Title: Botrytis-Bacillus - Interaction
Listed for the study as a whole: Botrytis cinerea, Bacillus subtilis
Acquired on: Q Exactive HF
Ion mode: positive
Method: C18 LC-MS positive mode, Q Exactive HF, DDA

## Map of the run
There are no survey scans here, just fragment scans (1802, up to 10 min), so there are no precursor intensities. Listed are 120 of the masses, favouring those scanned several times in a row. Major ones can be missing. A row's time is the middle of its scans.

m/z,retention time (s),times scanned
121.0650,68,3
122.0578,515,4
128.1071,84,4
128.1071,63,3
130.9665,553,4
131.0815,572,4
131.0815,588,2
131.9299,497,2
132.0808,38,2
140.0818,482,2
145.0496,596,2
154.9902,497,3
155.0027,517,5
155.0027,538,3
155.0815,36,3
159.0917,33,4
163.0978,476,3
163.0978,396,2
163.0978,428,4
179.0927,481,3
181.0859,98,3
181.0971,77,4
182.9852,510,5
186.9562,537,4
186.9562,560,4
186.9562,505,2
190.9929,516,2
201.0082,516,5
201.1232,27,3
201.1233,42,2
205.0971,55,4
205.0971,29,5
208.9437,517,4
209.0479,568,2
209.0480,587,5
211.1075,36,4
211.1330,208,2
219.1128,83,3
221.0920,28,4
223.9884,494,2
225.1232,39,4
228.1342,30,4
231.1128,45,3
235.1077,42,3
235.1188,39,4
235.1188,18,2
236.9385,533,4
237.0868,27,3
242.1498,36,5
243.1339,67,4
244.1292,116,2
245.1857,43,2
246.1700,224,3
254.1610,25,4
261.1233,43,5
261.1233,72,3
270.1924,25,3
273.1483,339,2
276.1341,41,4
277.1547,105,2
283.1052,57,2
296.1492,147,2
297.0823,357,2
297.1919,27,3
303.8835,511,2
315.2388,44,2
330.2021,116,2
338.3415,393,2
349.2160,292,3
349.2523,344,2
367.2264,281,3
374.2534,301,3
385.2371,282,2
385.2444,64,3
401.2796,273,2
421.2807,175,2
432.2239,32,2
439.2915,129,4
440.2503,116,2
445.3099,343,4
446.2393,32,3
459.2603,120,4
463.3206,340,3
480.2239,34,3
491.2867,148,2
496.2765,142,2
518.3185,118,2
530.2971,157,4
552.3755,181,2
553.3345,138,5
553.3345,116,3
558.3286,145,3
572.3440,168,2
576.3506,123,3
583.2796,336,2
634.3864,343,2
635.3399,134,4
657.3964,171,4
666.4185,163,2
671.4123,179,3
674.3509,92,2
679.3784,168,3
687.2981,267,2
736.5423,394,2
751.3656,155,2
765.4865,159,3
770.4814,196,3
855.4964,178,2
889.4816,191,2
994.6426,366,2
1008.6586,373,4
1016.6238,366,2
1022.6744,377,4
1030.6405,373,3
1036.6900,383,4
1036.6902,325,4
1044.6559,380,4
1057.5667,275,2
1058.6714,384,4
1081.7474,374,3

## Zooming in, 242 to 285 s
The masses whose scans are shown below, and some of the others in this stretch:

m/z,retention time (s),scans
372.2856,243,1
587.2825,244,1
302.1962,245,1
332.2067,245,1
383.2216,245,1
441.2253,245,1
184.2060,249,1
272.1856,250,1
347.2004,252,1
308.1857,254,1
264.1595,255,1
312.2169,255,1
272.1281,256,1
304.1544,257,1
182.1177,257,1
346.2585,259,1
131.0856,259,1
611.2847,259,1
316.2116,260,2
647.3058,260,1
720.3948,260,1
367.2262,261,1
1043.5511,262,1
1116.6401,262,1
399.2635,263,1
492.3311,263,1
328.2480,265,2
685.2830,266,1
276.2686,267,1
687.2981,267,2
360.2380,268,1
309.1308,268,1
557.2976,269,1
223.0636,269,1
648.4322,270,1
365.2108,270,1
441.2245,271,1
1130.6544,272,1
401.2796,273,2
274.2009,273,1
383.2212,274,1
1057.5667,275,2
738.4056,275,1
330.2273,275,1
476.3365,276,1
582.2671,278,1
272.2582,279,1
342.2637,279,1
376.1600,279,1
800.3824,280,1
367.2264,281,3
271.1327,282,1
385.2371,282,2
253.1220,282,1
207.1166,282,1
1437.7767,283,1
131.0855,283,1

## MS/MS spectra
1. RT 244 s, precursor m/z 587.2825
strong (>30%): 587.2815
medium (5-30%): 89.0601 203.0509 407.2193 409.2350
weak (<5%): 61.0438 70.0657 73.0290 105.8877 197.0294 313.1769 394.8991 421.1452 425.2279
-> Precursor loses C6H12O6 to 407.2193. By mass alone: 89.0601 C4H9O2+, 73.0290 C3H5O2+, 70.0657 C4H8N+. Possible markers: 89.0601 (polyethylene glycol unit), 70.0657 (proline immonium).

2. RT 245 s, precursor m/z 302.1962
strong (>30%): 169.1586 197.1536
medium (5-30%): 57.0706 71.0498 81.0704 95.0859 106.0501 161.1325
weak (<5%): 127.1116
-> Composition C15H28NO5+; not identified further. Likely class: Carboxylic acids and derivatives.
Annotated peaks:
- 57.0706: C4H9+
- 71.0498: C4H7O+
- 81.0704: C6H9+
- 95.0859: C7H11+
- 106.0501: C3H8NO3+
- 127.1116: C8H15O+
- 161.1325: C12H17+
- 169.1586: C11H21O+
- 197.1536: C12H21O2+

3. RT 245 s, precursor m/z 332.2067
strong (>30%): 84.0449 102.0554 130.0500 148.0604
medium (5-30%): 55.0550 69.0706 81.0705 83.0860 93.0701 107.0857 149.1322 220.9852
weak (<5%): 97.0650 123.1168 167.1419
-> Ion C16H30NO6+, likely [M+H]+ of C16H29NO6; structure open.
Annotated peaks:
- 55.0550: C4H7+
- 69.0706: C5H9+
- 81.0705: C6H9+
- 83.0860: C6H11+
- 84.0449: C4H6NO+
- 93.0701: C7H9+
- 97.0650: C6H9O+
- 102.0554: C4H8NO2+
- 107.0857: C8H11+
- 123.1168: C9H15+
- 130.0500: C5H8NO3+
- 148.0604: C5H10NO4+
- 149.1322: C11H17+
Chance of each structure for C16H29NO6 [M+H]+:
- 3-hydroxyundecanoyl glutamic acid, CCCCCCCCC(O)CC(=O)NC(CCC(=O)O)C(=O)O (in silico): 0.12
- none of these: 0.88

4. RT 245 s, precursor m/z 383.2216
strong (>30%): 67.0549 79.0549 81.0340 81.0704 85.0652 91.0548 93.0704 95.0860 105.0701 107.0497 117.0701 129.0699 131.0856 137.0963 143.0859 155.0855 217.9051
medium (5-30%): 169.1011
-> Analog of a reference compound (CC1=CC(=O)CC2C1CCC(C)C21COC(c2ccoc2)C1=O); mass difference +68.0626, +C5H8. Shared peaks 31, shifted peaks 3. Formula C24H30O4, [M+H]+. Treat the relationship as a lead only.
Annotated peaks:
- 67.0549: C5H7+
- 79.0549: C6H7+
- 81.0340: C5H5O+
- 81.0704: C6H9+
- 91.0548: C7H7+
- 93.0704: C7H9+
- 95.0860: C7H11+
- 105.0701: C8H9+
- 107.0497: C7H7O+
- 117.0701: C9H9+
- 129.0699: C10H9+
- 131.0856: C10H11+
- 137.0963: C9H13O+
- 143.0859: C11H11+
- 155.0855: C12H11+
- 169.1011: C13H13+

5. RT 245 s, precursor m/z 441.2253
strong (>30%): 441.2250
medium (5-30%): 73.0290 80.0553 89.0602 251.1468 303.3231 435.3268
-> Tentative composition C24H34NaO6+. A better scan would help confirm this.

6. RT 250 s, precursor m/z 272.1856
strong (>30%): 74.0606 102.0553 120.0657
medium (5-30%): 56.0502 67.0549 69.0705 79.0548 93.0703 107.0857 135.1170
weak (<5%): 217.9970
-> Composition C14H26NO4+; not identified further.
Annotated peaks:
- 56.0502: C3H6N+
- 67.0549: C5H7+
- 69.0705: C5H9+
- 74.0606: C3H8NO+
- 79.0548: C6H7+
- 93.0703: C7H9+
- 102.0553: C4H8NO2+
- 107.0857: C8H11+
- 120.0657: C4H10NO3+
- 135.1170: C10H15+

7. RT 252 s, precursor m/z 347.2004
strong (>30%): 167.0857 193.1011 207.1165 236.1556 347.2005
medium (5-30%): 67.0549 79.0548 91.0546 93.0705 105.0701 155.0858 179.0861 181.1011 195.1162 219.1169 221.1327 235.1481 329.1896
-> Composition C24H27O2+; not identified further.
Annotated peaks:
- 67.0549: C5H7+
- 79.0548: C6H7+
- 91.0546: C7H7+
- 93.0705: C7H9+
- 105.0701: C8H9+
- 155.0858: C12H11+
- 167.0857: C13H11+
- 179.0861: C14H11+
- 181.1011: C14H13+
- 193.1011: C15H13+
- 195.1162: C15H15+
- 207.1165: C16H15+
- 219.1169: C17H15+
- 221.1327: C17H17+
- 235.1481: C18H19+
- 236.1556: C18H20+•
- 329.1896: C24H25O+
- 347.2005: C24H27O2+ precursor

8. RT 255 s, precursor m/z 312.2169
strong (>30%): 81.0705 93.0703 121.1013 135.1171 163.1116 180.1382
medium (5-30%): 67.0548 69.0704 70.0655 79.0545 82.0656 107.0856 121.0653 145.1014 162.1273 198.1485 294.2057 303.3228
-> Composition C17H30NO4+; not identified further.
Annotated peaks:
- 67.0548: C5H7+
- 69.0704: C5H9+
- 70.0655: C4H8N+
- 79.0545: C6H7+
- 81.0705: C6H9+
- 82.0656: C5H8N+
- 93.0703: C7H9+
- 107.0856: C8H11+
- 121.0653: C8H9O+
- 121.1013: C9H13+
- 135.1171: C10H15+
- 145.1014: C11H13+
- 162.1273: C11H16N+
- 163.1116: C11H15O+
- 180.1382: C11H18NO+
- 198.1485: C11H20NO2+

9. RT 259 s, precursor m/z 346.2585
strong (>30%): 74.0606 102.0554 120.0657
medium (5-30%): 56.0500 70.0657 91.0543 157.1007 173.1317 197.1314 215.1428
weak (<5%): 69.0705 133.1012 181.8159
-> Ion C18H36NO5+, likely [M+H]+ of C18H35NO5; structure open.
Annotated peaks:
- 56.0500: C3H6N+
- 69.0705: C5H9+
- 70.0657: C4H8N+
- 74.0606: C3H8NO+
- 91.0543: C7H7+
- 102.0554: C4H8NO2+
- 120.0657: C4H10NO3+
- 133.1012: C10H13+
- 157.1007: C12H13+
- 215.1428: C15H19O+

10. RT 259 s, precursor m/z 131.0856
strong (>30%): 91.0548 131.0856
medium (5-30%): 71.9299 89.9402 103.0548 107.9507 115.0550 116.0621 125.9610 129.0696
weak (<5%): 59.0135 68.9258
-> Composition C10H11+; not identified further. May be an in-source fragment.
Annotated peaks:
- 91.0548: C7H7+
- 103.0548: C8H7+
- 115.0550: C9H7+
- 116.0621: C9H8+•
- 131.0856: C10H11+ precursor

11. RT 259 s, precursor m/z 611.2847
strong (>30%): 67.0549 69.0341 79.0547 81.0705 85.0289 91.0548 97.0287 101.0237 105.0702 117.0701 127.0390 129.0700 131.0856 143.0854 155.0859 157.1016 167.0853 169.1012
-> Ranked ion formulas (unconfirmed): C34H43O10+ 0.62. Top candidate: [M+H]+ of C34H42O10. Under C34H43O10+: assigned product ions: 169.1012 C13H13+, 167.0853 C13H11+, 157.1016 C12H13+, 155.0859 C12H11+, 143.0854 C11H11+, 131.0856 C10H11+, 129.0700 C10H9+, 127.0390 C6H7O3+, 117.0701 C9H9+, 105.0702 C8H9+, 101.0237 C4H5O3+, 97.0287 C5H5O2+, 91.0548 C7H7+, 85.0289 C4H5O2+, 81.0705 C6H9+, 79.0547 C6H7+, 69.0341 C4H5O+, 67.0549 C5H7+.

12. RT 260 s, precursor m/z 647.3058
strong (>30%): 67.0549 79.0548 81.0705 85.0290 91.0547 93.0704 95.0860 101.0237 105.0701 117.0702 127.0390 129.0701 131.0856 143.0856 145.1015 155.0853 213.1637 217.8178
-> Composition C34H47O12+; not identified further.
Annotated peaks:
- 67.0549: C5H7+
- 79.0548: C6H7+
- 81.0705: C6H9+
- 85.0290: C4H5O2+
- 91.0547: C7H7+
- 93.0704: C7H9+
- 95.0860: C7H11+
- 101.0237: C4H5O3+
- 105.0701: C8H9+
- 117.0702: C9H9+
- 127.0390: C6H7O3+
- 129.0701: C10H9+
- 131.0856: C10H11+
- 143.0856: C11H11+
- 145.1015: C11H13+
- 155.0853: C12H11+
- 213.1637: C16H21+

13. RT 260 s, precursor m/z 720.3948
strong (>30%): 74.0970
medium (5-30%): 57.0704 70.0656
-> By mass alone: 74.0970 C4H12N+, 70.0656 C4H8N+, 57.0704 C4H9+.

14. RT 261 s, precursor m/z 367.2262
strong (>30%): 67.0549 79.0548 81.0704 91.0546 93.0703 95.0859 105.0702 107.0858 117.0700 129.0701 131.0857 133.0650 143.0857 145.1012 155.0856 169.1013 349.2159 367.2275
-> Composition C24H31O3+; not identified further.
Annotated peaks:
- 67.0549: C5H7+
- 79.0548: C6H7+
- 81.0704: C6H9+
- 91.0546: C7H7+
- 93.0703: C7H9+
- 95.0859: C7H11+
- 105.0702: C8H9+
- 107.0858: C8H11+
- 117.0700: C9H9+
- 129.0701: C10H9+
- 131.0857: C10H11+
- 133.0650: C9H9O+
- 143.0857: C11H11+
- 145.1012: C11H13+
- 155.0856: C12H11+
- 169.1013: C13H13+
- 349.2159: C24H29O2+
- 367.2275: C24H31O3+ precursor

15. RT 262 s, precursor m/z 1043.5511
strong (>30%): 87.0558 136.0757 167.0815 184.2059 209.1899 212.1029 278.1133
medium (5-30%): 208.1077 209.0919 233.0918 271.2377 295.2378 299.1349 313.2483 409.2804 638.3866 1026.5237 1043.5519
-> Composition C48H75N12O14+; not identified further. Likely class: Peptidomimetics.
Annotated peaks:
- 87.0558: C3H7N2O+
- 136.0757: C8H10NO+
- 167.0815: C8H11N2O2+
- 184.2059: C12H26N+
- 208.1077: C10H14N3O2+
- 209.0919: C10H13N2O3+
- 209.1899: C14H25O+
- 212.1029: C9H14N3O3+
- 233.0918: C12H13N2O3+
- 271.2377: C15H31N2O2+
- 278.1133: C13H16N3O4+
- 295.2378: C17H31N2O2+
- 313.2483: C17H33N2O3+
- 1026.5237: C48H72N11O14+
- 1043.5519: C48H75N12O14+ precursor

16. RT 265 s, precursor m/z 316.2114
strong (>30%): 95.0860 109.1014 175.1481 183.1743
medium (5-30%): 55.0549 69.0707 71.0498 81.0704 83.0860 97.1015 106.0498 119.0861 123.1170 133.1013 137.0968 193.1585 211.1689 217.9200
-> Ion C16H30NO5+, likely [M+H]+ of C16H29NO5; structure open.
Annotated peaks:
- 55.0549: C4H7+
- 69.0707: C5H9+
- 71.0498: C4H7O+
- 81.0704: C6H9+
- 83.0860: C6H11+
- 95.0860: C7H11+
- 97.1015: C7H13+
- 106.0498: C3H8NO3+
- 109.1014: C8H13+
- 119.0861: C9H11+
- 123.1170: C9H15+
- 133.1013: C10H13+
- 137.0968: C9H13O+
- 175.1481: C13H19+
- 183.1743: C12H23O+
- 193.1585: C13H21O+
- 211.1689: C13H23O2+

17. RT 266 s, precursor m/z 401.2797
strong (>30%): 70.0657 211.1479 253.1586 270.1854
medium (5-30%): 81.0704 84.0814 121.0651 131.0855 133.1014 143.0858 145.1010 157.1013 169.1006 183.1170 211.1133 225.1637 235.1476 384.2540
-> Tentative composition C24H37N2O3+.
Annotated peaks:
- 70.0657: C4H8N+
- 81.0704: C6H9+
- 84.0814: C5H10N+
- 121.0651: C8H9O+
- 131.0855: C10H11+
- 133.1014: C10H13+
- 143.0858: C11H11+
- 145.1010: C11H13+
- 157.1013: C12H13+
- 169.1006: C13H13+
- 183.1170: C14H15+
- 211.1479: C16H19+
- 225.1637: C17H21+
- 253.1586: C18H21O+
- 270.1854: C18H24NO+
- 384.2540: C24H34NO3+

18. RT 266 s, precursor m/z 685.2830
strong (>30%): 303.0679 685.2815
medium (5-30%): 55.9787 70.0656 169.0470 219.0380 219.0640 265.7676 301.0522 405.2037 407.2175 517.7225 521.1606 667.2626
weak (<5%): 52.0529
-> By mass alone: 70.0656 C4H8N+. Possible markers: 70.0656 (proline immonium).

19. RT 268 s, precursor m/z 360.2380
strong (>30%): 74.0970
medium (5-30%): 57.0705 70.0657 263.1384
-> Composition C18H34NO6+; not identified further.
Annotated peaks:
- 57.0705: C4H9+
- 70.0657: C4H8N+
- 74.0970: C4H12N+

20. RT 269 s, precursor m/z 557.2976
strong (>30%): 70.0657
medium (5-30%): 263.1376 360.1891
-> Ion C29H41N4O7+, likely [M+H]+ of C29H40N4O7; structure open. Likely class: Polypeptides.
Annotated peaks:
- 70.0657: C4H8N+
- 360.1891: C16H28N2O7+•

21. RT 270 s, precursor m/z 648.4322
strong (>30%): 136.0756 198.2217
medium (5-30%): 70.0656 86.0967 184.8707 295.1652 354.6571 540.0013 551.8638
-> Ranked ion formulas (unconfirmed): C33H62NO11+ 0.60. By mass alone: 136.0756 C8H10NO+, 86.0967 C5H12N+, 70.0656 C4H8N+. Possible markers: 136.0756 (tyrosine immonium).

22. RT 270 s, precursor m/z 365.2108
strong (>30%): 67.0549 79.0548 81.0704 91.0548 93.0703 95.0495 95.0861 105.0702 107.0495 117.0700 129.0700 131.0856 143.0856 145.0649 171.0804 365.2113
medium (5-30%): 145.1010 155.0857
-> Composition C24H29O3+; not identified further.
Annotated peaks:
- 67.0549: C5H7+
- 79.0548: C6H7+
- 81.0704: C6H9+
- 91.0548: C7H7+
- 93.0703: C7H9+
- 95.0495: C6H7O+
- 95.0861: C7H11+
- 105.0702: C8H9+
- 107.0495: C7H7O+
- 117.0700: C9H9+
- 129.0700: C10H9+
- 131.0856: C10H11+
- 143.0856: C11H11+
- 145.0649: C10H9O+
- 145.1010: C11H13+
- 155.0857: C12H11+
- 171.0804: C12H11O+
- 365.2113: C24H29O3+ precursor

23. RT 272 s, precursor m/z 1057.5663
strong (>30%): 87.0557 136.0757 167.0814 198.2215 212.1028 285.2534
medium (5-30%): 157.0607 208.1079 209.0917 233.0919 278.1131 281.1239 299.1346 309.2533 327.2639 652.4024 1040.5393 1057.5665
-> Composition C49H77N12O14+; not identified further.
Annotated peaks:
- 87.0557: C3H7N2O+
- 136.0757: C8H10NO+
- 157.0607: C6H9N2O3+
- 167.0814: C8H11N2O2+
- 198.2215: C13H28N+
- 208.1079: C10H14N3O2+
- 209.0917: C10H13N2O3+
- 212.1028: C9H14N3O3+
- 233.0919: C12H13N2O3+
- 278.1131: C13H16N3O4+
- 285.2534: C16H33N2O2+
- 309.2533: C18H33N2O2+
- 327.2639: C18H35N2O3+
- 1040.5393: C49H74N11O14+
- 1057.5665: C49H77N12O14+ precursor

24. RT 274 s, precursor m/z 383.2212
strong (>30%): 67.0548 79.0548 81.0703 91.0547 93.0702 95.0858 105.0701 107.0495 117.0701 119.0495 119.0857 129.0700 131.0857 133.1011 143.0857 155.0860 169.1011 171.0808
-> Level 3: related to the [M+H]+ ion of Resibufogenin, CC12CCC(O)CC1CCC1C2CCC2(C)C(c3ccc(=O)oc3)CC3OC312, with -H2 (-2.0157 Da). (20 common, 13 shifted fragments) Formula C24H30O4, [M+H]+. Treat the relationship as a lead only.
Annotated peaks:
- 67.0548: C5H7+
- 79.0548: C6H7+
- 81.0703: C6H9+
- 91.0547: C7H7+
- 93.0702: C7H9+
- 95.0858: C7H11+
- 105.0701: C8H9+
- 107.0495: C7H7O+
- 117.0701: C9H9+
- 119.0857: C9H11+
- 129.0700: C10H9+
- 131.0857: C10H11+
- 133.1011: C10H13+
- 143.0857: C11H11+
- 155.0860: C12H11+
- 169.1011: C13H13+
- 171.0808: C12H11O+

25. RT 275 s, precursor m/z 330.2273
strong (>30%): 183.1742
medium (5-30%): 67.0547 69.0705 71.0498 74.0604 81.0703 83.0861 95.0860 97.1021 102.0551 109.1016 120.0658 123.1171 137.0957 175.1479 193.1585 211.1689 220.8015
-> Ion C17H32NO5+, likely [M+H]+ of C17H31NO5; structure open. Likely class: Carboxylic acids and derivatives.
Annotated peaks:
- 67.0547: C5H7+
- 69.0705: C5H9+
- 71.0498: C4H7O+
- 74.0604: C3H8NO+
- 81.0703: C6H9+
- 83.0861: C6H11+
- 95.0860: C7H11+
- 97.1021: C7H13+
- 102.0551: C4H8NO2+
- 109.1016: C8H13+
- 120.0658: C4H10NO3+
- 123.1171: C9H15+
- 137.0957: C9H13O+
- 175.1479: C13H19+
- 183.1742: C12H23O+
- 193.1585: C13H21O+
- 211.1689: C13H23O2+

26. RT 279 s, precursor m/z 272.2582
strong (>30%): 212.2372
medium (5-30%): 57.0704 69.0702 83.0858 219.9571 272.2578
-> Ion C16H34NO2+, likely [M+H]+ of C16H33NO2; structure open.
Annotated peaks:
- 57.0704: C4H9+
- 69.0702: C5H9+
- 83.0858: C6H11+
- 212.2372: C14H30N+
- 272.2578: C16H34NO2+ precursor

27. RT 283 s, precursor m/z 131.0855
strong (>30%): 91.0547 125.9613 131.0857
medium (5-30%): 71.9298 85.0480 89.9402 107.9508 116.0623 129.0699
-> Composition C10H11+; not identified further.

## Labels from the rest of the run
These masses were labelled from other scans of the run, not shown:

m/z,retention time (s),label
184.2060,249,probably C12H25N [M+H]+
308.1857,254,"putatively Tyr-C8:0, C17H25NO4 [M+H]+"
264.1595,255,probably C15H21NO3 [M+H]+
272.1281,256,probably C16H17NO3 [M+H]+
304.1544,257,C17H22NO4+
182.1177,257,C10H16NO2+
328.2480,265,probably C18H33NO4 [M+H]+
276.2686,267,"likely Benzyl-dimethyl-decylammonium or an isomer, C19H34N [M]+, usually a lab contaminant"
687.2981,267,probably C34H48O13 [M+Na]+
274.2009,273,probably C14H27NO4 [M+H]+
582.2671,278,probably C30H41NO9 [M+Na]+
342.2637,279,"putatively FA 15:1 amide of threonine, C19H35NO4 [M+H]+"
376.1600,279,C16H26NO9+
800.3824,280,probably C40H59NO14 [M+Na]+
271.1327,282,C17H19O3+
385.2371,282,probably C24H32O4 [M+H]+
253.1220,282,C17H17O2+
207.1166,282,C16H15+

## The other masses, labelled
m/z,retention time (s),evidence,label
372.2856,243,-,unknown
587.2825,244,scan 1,unknown
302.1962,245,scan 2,C15H28NO5+
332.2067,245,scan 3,probably C16H29NO6 [M+H]+
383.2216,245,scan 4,probably C24H30O4 [M+H]+
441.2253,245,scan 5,tentatively C24H34NaO6+
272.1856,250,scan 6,C14H26NO4+
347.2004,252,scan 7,C24H27O2+
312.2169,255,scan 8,C17H30NO4+
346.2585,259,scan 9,probably C18H35NO5 [M+H]+
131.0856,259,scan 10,C10H11+
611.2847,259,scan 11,unknown
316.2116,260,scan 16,probably C16H29NO5 [M+H]+
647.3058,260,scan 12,C34H47O12+
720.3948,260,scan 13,unknown
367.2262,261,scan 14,C24H31O3+
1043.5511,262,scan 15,C48H75N12O14+
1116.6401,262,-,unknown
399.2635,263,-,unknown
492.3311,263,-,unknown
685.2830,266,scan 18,unknown
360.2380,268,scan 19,C18H34NO6+
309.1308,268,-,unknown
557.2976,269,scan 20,probably C29H40N4O7 [M+H]+
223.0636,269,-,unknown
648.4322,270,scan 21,unknown
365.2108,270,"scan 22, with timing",probably [M+H-H2O]+ of the molecule that gives 383.2212 (C24H30O4)
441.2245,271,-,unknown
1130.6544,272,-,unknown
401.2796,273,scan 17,tentatively C24H37N2O3+
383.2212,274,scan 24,probably C24H30O4 [M+H]+
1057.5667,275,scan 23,C49H77N12O14+
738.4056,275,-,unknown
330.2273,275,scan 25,probably C17H31NO5 [M+H]+
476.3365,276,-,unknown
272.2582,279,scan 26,probably C16H33NO2 [M+H]+
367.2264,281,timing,probably [M+H-H2O]+ of the molecule that gives 385.2371 (C24H32O4)
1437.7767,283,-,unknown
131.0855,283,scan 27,probably C10H11+

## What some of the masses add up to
- At 274 s, 2 masses probably come from one molecule, C24H30O4: 383.2212 [M+H]+ and 365.2108 [M+H-H2O]+.
- At 282 s, 2 masses probably come from one molecule, C24H32O4: 385.2371 [M+H]+ and 367.2264 [M+H-H2O]+.